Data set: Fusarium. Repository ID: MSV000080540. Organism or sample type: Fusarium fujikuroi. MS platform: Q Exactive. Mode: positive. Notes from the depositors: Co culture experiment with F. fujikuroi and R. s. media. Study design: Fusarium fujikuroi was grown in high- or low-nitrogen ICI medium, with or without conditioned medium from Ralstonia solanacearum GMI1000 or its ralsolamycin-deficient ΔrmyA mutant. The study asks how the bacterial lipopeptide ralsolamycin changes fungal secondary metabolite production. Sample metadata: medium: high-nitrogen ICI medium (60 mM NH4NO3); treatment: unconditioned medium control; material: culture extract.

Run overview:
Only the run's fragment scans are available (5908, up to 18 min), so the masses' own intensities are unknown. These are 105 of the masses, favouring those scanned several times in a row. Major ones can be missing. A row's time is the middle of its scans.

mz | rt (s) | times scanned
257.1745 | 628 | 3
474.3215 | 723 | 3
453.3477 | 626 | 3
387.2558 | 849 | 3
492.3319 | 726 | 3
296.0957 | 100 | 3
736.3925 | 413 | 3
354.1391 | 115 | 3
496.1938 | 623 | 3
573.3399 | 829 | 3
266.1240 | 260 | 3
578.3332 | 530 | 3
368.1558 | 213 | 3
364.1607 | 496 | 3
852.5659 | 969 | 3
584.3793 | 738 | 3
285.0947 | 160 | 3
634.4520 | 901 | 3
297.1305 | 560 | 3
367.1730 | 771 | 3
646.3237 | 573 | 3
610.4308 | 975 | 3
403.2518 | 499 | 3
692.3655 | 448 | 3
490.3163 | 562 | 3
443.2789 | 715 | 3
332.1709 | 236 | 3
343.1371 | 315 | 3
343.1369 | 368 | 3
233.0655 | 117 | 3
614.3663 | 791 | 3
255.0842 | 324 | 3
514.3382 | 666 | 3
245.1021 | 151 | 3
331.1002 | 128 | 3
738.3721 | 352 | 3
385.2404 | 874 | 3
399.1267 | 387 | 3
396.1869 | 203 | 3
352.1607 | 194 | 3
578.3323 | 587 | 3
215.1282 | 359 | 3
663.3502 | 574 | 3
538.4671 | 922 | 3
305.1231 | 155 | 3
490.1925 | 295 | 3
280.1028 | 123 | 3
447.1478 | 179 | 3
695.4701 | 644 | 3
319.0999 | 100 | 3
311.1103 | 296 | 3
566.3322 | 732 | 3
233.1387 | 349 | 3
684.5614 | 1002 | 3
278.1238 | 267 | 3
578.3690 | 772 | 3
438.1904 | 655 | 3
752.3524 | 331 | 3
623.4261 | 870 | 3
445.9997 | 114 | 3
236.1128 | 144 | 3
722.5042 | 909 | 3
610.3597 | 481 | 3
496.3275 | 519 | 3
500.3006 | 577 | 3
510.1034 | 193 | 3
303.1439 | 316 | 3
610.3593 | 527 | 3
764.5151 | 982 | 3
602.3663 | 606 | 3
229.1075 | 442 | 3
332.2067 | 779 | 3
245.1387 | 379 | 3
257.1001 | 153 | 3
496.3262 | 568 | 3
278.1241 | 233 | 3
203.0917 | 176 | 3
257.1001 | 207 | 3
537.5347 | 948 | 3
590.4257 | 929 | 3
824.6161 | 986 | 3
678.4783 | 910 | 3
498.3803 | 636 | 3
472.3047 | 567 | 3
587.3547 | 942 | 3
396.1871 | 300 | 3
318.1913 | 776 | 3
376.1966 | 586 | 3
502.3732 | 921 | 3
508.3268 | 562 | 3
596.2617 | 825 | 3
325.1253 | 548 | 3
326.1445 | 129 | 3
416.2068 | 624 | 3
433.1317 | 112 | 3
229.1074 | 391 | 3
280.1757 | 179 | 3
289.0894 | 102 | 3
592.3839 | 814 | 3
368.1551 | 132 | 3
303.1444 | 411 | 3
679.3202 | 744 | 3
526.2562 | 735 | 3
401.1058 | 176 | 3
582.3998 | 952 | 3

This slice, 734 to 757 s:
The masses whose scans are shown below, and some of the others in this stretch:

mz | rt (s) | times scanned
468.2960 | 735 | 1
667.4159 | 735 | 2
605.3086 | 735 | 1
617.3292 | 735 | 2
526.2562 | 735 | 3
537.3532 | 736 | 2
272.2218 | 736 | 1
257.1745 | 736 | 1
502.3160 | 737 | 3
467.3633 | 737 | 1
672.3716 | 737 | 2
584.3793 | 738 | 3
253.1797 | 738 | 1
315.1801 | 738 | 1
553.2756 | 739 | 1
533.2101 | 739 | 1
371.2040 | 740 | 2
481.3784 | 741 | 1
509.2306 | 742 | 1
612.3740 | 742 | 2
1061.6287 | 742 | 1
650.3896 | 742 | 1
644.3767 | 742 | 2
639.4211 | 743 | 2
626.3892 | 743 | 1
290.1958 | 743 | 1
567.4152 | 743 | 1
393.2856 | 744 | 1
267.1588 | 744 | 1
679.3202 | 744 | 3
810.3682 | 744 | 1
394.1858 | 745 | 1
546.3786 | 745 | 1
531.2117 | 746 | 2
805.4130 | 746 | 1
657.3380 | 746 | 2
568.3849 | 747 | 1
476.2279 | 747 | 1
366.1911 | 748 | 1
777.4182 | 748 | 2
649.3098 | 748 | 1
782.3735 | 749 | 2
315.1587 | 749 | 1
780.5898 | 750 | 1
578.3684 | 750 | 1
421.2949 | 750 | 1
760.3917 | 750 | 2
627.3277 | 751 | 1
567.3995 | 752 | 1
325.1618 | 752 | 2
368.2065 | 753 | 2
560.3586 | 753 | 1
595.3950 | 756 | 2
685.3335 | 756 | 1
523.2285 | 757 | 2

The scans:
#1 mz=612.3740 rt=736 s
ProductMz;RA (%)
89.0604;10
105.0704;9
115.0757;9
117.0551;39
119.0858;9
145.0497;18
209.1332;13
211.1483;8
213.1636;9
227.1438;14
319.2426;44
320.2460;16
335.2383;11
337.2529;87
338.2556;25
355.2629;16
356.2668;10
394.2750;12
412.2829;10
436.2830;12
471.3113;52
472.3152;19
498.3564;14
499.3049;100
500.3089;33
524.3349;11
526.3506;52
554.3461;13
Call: Small ions: 119.0858 C9H11+, 117.0551 C5H9O3+, 105.0704 C8H9+, 89.0604 C4H9O2+. No confident formula. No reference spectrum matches.

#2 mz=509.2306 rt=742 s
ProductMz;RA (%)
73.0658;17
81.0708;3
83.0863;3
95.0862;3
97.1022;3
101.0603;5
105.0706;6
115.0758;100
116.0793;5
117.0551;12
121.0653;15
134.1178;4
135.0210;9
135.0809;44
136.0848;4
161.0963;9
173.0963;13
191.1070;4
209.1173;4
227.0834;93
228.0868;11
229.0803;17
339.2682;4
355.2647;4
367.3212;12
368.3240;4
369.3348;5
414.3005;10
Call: Best ion formula, uncertain: C27H38ClO7+. Another ion of the same compound would help confirm this.
Fragment ions: 73.0658 = C4H9O+; 101.0603 = C5H9O2+; 105.0706 = C8H9+; 115.0758 = C6H11O2+; 117.0551 = C5H9O3+; 121.0653 = C8H9O+; 135.0210 = C5H8ClO2+; 135.0809 = C9H11O+; 161.0963 = C11H13O+; 173.0963 = C12H13O+; 191.1070 = C12H15O2+; 209.1173 = C12H17O3+; 227.0834 = C12H16ClO2+; 339.2682 = C24H35O+; 355.2647 = C24H35O2+

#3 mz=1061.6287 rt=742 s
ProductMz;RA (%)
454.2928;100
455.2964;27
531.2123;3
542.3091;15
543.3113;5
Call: C58H90N2NaO14+; most likely C29H45NO7 as [2M+Na]+. No structure assigned. Another ion of the same compound would help confirm this.
Fragment ions: 454.2928 = C26H41NNaO4+

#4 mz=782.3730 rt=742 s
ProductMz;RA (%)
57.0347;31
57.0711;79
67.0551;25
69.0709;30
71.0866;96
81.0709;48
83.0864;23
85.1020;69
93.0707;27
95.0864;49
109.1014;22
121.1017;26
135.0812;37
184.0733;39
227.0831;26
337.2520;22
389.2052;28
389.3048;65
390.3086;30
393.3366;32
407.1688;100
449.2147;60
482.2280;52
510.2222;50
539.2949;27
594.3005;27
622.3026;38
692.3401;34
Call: Small ions: 135.0812 C9H11O+, 121.1017 C9H13+, 109.1014 C8H13+, 95.0864 C7H11+, 93.0707 C7H9+, 85.1020 C6H13+, 83.0864 C6H11+, 81.0709 C6H9+, 71.0866 C5H11+, 69.0709 C5H9+, 67.0551 C5H7+. No confident formula. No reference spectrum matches.

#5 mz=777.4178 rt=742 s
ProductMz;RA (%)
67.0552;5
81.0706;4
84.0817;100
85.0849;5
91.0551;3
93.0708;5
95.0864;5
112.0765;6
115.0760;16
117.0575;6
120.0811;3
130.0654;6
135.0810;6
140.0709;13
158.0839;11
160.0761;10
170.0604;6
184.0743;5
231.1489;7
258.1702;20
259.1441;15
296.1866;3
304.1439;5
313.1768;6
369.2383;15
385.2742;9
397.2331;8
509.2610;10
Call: Small ions: 135.0810 C9H11O+, 130.0654 C9H8N+, 115.0760 C6H11O2+, 112.0765 C6H10NO+, 95.0864 C7H11+, 93.0708 C7H9+, 84.0817 C5H10N+. Possible markers: 84.0817 (lysine or pipecolate immonium). No confident formula. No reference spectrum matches.

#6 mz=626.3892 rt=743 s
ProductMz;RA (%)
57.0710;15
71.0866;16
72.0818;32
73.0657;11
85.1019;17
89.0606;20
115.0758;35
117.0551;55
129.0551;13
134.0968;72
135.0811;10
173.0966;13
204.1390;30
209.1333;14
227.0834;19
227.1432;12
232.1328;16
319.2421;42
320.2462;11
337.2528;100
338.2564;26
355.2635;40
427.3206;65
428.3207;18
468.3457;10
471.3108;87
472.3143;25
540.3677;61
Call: Small ions: 135.0811 C9H11O+, 134.0968 C9H12N+, 117.0551 C5H9O3+, 115.0758 C6H11O2+, 89.0606 C4H9O2+, 85.1019 C6H13+, 73.0657 C4H9O+, 72.0818 C4H10N+, 71.0866 C5H11+, 57.0710 C4H9+. Possible markers: 89.0606 (polyethylene glycol unit). No confident formula. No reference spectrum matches.

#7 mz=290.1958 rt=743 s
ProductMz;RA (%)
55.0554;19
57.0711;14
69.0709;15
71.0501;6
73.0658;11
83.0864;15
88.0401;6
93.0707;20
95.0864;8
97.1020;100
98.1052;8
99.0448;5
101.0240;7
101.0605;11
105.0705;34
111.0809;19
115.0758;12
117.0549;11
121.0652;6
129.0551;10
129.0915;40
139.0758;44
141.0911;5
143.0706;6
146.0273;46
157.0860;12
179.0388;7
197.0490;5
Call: C14H28NO5+; most likely C14H24O5 as [M+NH4]+. No structure assigned.
Fragment ions: 55.0554 = C4H7+; 57.0711 = C4H9+; 69.0709 = C5H9+; 71.0501 = C4H7O+; 73.0658 = C4H9O+; 83.0864 = C6H11+; 93.0707 = C7H9+; 95.0864 = C7H11+; 97.1020 = C7H13+; 99.0448 = C5H7O2+; 101.0240 = C4H5O3+; 101.0605 = C5H9O2+; 105.0705 = C8H9+; 111.0809 = C7H11O+; 115.0758 = C6H11O2+; 117.0549 = C5H9O3+; 121.0652 = C8H9O+; 129.0551 = C6H9O3+; 129.0915 = C7H13O2+; 139.0758 = C8H11O2+; 141.0911 = C8H13O2+; 157.0860 = C8H13O3+

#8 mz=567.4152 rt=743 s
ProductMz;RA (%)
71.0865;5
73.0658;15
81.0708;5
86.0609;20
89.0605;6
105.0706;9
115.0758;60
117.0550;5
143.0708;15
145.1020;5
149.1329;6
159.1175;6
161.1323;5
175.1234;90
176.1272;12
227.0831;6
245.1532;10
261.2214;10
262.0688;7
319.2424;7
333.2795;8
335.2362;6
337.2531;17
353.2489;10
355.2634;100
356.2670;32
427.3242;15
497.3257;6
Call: Best ion formula, uncertain: C35H55N2O4+.
Fragment ions: 71.0865 = C5H11+; 73.0658 = C4H9O+; 81.0708 = C6H9+; 86.0609 = C4H8NO+; 105.0706 = C8H9+; 115.0758 = C6H11O2+; 117.0550 = C5H9O3+; 145.1020 = C11H13+; 149.1329 = C11H17+; 159.1175 = C12H15+; 161.1323 = C12H17+; 175.1234 = C11H15N2+; 227.0831 = C13H11N2O2+; 245.1532 = C16H21O2+; 261.2214 = C18H29O+; 319.2424 = C24H31+; 333.2795 = C22H37O2+; 337.2531 = C24H33O+; 353.2489 = C24H33O2+; 355.2634 = C24H35O2+; 427.3242 = C28H43O3+

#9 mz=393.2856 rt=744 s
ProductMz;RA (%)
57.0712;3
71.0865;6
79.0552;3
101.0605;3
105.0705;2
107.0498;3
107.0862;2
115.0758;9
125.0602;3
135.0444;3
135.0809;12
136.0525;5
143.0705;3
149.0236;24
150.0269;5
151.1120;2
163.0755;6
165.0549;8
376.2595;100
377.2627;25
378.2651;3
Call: Best ion formula, uncertain: C21H37N4O3+.
Fragment ions: 71.0865 = C5H11+; 115.0758 = C6H11O2+; 135.0809 = C9H11O+; 149.0236 = C8H5O3+; 163.0755 = C10H11O2+; 165.0549 = C9H9O3+; 376.2595 = C21H34N3O3+
Chance of each structure for C21H33N3O3 [M+NH4]+: CC(C)(C)C(=O)Nc1cc(NC(=O)C(C)(C)C)cc(NC(=O)C(C)(C)C)c1: 0.25; not listed: 0.75

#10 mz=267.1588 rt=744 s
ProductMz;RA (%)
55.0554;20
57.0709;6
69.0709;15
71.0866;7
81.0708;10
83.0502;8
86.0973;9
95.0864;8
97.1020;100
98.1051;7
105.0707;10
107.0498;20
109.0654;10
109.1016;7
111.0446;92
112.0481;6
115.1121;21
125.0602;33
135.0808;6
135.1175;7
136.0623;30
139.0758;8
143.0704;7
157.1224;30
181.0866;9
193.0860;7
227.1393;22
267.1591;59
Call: Ion formula C15H23O4+; adduct and structure open.
Fragment ions: 55.0554 = C4H7+; 57.0709 = C4H9+; 69.0709 = C5H9+; 71.0866 = C5H11+; 81.0708 = C6H9+; 83.0502 = C5H7O+; 95.0864 = C7H11+; 97.1020 = C7H13+; 105.0707 = C8H9+; 107.0498 = C7H7O+; 109.0654 = C7H9O+; 109.1016 = C8H13+; 111.0446 = C6H7O2+; 115.1121 = C7H15O+; 125.0602 = C7H9O2+; 135.0808 = C9H11O+; 135.1175 = C10H15+; 139.0758 = C8H11O2+; 157.1224 = C9H17O2+; 181.0866 = C10H13O3+; 193.0860 = C11H13O3+; 267.1591 = C15H23O4+ precursor

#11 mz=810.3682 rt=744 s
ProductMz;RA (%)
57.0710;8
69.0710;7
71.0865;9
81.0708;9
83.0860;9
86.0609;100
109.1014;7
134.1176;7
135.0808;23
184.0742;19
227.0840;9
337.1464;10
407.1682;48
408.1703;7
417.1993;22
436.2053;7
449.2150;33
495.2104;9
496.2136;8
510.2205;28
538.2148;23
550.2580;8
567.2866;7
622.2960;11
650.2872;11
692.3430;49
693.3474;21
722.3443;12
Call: Small ions: 134.1176 C6H16NO2+, 109.1014 C8H13+, 86.0609 C4H8NO+, 83.0860 C6H11+, 81.0708 C6H9+, 71.0865 C5H11+, 69.0710 C5H9+. No confident formula. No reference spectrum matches.

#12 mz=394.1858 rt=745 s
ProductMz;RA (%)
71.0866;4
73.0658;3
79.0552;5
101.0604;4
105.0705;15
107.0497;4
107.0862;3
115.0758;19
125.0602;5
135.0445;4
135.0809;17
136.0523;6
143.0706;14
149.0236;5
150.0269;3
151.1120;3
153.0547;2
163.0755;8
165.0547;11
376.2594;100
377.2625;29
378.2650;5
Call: Best ion formula, uncertain: C20H28NO7+. Some main peaks are unassigned, so the spectrum may be mixed.

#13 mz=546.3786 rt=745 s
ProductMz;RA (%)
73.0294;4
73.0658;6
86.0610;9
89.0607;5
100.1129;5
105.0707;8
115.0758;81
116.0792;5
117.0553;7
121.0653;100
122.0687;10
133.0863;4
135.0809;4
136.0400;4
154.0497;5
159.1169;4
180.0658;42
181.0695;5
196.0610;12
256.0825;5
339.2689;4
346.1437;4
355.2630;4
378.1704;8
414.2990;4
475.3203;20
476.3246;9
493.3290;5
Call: Ion formula C32H52NO6+; adduct and structure open. Class: Steroids and steroid derivatives.
Fragment ions: 73.0294 = C3H5O2+; 73.0658 = C4H9O+; 105.0707 = C8H9+; 115.0758 = C6H11O2+; 117.0553 = C5H9O3+; 121.0653 = C8H9O+; 135.0809 = C9H11O+; 154.0497 = C7H8NO3+; 159.1169 = C12H15+; 180.0658 = C9H10NO3+; 196.0610 = C9H10NO4+; 256.0825 = C11H14NO6+; 355.2630 = C24H35O2+; 475.3203 = C32H43O3+

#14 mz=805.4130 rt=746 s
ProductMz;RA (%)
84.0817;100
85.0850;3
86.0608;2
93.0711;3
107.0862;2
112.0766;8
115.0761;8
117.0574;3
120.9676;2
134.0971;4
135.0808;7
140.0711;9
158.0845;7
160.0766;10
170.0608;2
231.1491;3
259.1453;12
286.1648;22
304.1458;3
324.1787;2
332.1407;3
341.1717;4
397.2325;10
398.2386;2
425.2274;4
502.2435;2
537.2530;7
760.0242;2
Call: Small ions: 115.0761 C6H11O2+, 112.0766 C6H10NO+, 84.0817 C5H10N+. Possible markers: 84.0817 (lysine or pipecolate immonium). No confident formula. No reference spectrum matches.

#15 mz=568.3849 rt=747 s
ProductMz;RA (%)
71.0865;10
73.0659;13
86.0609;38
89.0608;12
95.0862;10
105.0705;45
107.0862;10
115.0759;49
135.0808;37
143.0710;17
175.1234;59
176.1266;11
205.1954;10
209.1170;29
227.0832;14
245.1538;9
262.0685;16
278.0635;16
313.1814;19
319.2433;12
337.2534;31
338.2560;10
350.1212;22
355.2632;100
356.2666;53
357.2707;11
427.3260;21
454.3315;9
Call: Best ion formula, uncertain: C31H54NO8+.

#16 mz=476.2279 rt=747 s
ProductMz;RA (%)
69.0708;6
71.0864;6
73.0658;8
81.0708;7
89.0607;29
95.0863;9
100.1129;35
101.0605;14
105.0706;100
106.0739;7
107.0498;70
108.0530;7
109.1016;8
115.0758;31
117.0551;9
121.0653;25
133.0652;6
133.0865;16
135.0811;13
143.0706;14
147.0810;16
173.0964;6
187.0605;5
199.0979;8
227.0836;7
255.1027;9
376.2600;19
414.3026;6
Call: Best ion formula, uncertain: C25H34NO8+.
Fragment ions: 69.0708 = C5H9+; 71.0864 = C5H11+; 73.0658 = C4H9O+; 81.0708 = C6H9+; 89.0607 = C4H9O2+; 95.0863 = C7H11+; 101.0605 = C5H9O2+; 105.0706 = C8H9+; 107.0498 = C7H7O+; 109.1016 = C8H13+; 115.0758 = C6H11O2+; 117.0551 = C5H9O3+; 121.0653 = C8H9O+; 133.0652 = C9H9O+; 133.0865 = C6H13O3+; 135.0811 = C9H11O+; 147.0810 = C10H11O+; 173.0964 = C12H13O+; 187.0605 = C8H11O5+; 199.0979 = C10H15O4+; 255.1027 = C16H15O3+

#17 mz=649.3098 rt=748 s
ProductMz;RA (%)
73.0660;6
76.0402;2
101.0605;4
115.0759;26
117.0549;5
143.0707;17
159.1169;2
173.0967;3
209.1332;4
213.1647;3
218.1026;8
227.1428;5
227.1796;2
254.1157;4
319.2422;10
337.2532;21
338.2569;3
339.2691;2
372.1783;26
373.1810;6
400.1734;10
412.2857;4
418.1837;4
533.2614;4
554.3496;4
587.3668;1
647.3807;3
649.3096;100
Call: Small ions: 159.1169 C12H15+, 117.0549 C5H9O3+, 115.0759 C6H11O2+, 101.0605 C5H9O2+, 76.0402 C2H6NO2+, 73.0660 C4H9O+. No confident formula. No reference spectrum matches.

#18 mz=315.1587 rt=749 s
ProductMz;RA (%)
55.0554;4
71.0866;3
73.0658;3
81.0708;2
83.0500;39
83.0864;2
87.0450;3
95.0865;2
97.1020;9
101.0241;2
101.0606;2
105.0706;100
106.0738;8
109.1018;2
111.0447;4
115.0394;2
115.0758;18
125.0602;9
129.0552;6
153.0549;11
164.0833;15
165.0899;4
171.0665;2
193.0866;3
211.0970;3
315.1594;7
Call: Ion formula C19H23O4+; adduct and structure open.
Fragment ions: 83.0500 = C5H7O+; 97.1020 = C7H13+; 105.0706 = C8H9+; 111.0447 = C6H7O2+; 115.0758 = C6H11O2+; 125.0602 = C7H9O2+; 129.0552 = C6H9O3+; 153.0549 = C8H9O3+; 164.0833 = C10H12O2+•; 315.1594 = C19H23O4+ precursor

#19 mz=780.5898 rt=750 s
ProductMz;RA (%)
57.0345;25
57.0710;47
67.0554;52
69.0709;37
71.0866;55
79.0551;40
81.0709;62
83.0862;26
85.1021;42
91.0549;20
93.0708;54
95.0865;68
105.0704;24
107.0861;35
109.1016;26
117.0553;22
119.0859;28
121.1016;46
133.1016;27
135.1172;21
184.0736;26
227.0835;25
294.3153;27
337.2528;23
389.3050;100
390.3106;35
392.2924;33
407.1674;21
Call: Ion formula C45H83NO7P+; adduct and structure open. Class: Glycerophospholipids.
Fragment ions: 57.0345 = C3H5O+; 57.0710 = C4H9+; 67.0554 = C5H7+; 69.0709 = C5H9+; 71.0866 = C5H11+; 79.0551 = C6H7+; 81.0709 = C6H9+; 83.0862 = C6H11+; 85.1021 = C6H13+; 91.0549 = C7H7+; 93.0708 = C7H9+; 95.0865 = C7H11+; 105.0704 = C8H9+; 107.0861 = C8H11+; 109.1016 = C8H13+; 117.0553 = C5H9O3+; 119.0859 = C9H11+; 121.1016 = C9H13+; 133.1016 = C10H13+; 135.1172 = C10H15+; 184.0736 = C5H15NO4P+; 227.0835 = C11H16O3P+; 294.3153 = C20H40N+; 389.3050 = C25H41O3+; 392.2924 = C20H43NO4P+

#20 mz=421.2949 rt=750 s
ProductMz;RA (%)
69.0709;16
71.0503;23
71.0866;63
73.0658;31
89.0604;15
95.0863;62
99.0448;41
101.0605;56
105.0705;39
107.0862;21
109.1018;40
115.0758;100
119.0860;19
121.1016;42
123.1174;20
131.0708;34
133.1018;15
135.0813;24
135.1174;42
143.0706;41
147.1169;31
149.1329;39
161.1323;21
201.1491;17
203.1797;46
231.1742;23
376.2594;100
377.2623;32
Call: Best ion formula, uncertain: C25H41O5+.
Fragment ions: 69.0709 = C5H9+; 71.0503 = C4H7O+; 71.0866 = C5H11+; 73.0658 = C4H9O+; 95.0863 = C7H11+; 99.0448 = C5H7O2+; 101.0605 = C5H9O2+; 105.0705 = C8H9+; 107.0862 = C8H11+; 109.1018 = C8H13+; 115.0758 = C6H11O2+; 119.0860 = C9H11+; 121.1016 = C9H13+; 123.1174 = C9H15+; 131.0708 = C6H11O3+; 133.1018 = C10H13+; 135.0813 = C9H11O+; 135.1174 = C10H15+; 147.1169 = C11H15+; 149.1329 = C11H17+; 161.1323 = C12H17+; 201.1491 = C11H21O3+; 203.1797 = C15H23+; 231.1742 = C16H23O+

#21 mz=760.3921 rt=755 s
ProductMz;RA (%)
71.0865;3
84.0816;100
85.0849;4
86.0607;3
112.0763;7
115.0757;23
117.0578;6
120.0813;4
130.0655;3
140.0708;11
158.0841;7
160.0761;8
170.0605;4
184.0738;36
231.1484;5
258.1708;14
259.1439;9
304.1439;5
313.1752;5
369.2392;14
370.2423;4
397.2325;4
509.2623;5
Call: Small ions: 112.0763 C6H10NO+, 84.0816 C5H10N+. Possible markers: 84.0816 (lysine or pipecolate immonium). No confident formula. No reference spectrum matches.

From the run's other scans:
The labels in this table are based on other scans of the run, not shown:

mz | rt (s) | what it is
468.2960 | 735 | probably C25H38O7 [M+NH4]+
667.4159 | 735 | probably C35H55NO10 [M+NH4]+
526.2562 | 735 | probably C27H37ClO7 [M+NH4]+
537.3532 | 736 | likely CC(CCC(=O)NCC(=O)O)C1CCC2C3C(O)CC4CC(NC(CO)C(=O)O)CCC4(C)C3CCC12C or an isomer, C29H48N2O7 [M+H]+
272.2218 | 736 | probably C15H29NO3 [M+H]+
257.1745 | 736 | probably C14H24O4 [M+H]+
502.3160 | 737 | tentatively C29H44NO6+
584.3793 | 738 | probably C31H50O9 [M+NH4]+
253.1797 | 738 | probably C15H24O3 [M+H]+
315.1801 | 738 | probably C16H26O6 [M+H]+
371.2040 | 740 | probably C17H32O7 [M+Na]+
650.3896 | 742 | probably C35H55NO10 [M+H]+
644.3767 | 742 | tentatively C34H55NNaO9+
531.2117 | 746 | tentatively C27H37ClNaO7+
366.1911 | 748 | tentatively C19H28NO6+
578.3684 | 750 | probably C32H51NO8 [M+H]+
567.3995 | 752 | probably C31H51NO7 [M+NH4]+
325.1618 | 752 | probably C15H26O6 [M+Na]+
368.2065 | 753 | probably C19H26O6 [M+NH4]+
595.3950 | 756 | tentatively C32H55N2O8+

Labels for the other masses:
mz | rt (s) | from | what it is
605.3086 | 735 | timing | probably [M+K]+ of the molecule that gives 584.3793 (C31H50O9)
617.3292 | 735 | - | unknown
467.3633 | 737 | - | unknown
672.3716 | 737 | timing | probably [M+Na]+ of the molecule that gives 650.3896 (C35H55NO10)
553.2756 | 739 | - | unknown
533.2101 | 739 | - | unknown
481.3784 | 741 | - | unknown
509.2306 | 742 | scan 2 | tentatively C27H38ClO7+
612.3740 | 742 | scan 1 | unknown
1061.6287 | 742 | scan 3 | probably C29H45NO7 [2M+Na]+
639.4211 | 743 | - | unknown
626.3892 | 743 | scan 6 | unknown
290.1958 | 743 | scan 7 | probably C14H24O5 [M+NH4]+
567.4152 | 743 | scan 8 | tentatively C35H55N2O4+
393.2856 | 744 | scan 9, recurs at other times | tentatively C21H37N4O3+ (perhaps background, or a peak's tail)
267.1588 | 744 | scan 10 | C15H23O4+
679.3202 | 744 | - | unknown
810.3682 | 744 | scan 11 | unknown
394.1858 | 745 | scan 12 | tentatively C20H28NO7+ (the spectrum may be mixed)
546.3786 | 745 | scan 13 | C32H52NO6+
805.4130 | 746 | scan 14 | unknown
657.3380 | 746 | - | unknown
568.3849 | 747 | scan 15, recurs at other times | tentatively C31H54NO8+ (perhaps background, or a peak's tail)
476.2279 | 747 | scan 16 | tentatively C25H34NO8+
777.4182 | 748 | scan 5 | unknown
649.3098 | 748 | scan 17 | unknown
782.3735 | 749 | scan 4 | unknown
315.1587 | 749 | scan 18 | C19H23O4+
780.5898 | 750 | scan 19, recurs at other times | C45H83NO7P+ (perhaps background, or a peak's tail)
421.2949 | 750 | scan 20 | tentatively C25H41O5+
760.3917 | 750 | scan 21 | unknown
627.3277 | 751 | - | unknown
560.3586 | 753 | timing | probably [M+H-H2O]+ of the molecule that gives 578.3684 (C32H51NO8)
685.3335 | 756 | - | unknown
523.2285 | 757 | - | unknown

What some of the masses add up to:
- At 738 s, 2 masses probably come from one molecule, C31H50O9: 584.3793 [M+NH4]+ and 605.3086 [M+K]+.
- At 742 s, 2 masses probably come from one molecule, C35H55NO10: 650.3896 [M+H]+ and 672.3716 [M+Na]+.
- At 750 s, 2 masses probably come from one molecule, C32H51NO8: 578.3684 [M+H]+ and 560.3586 [M+H-H2O]+.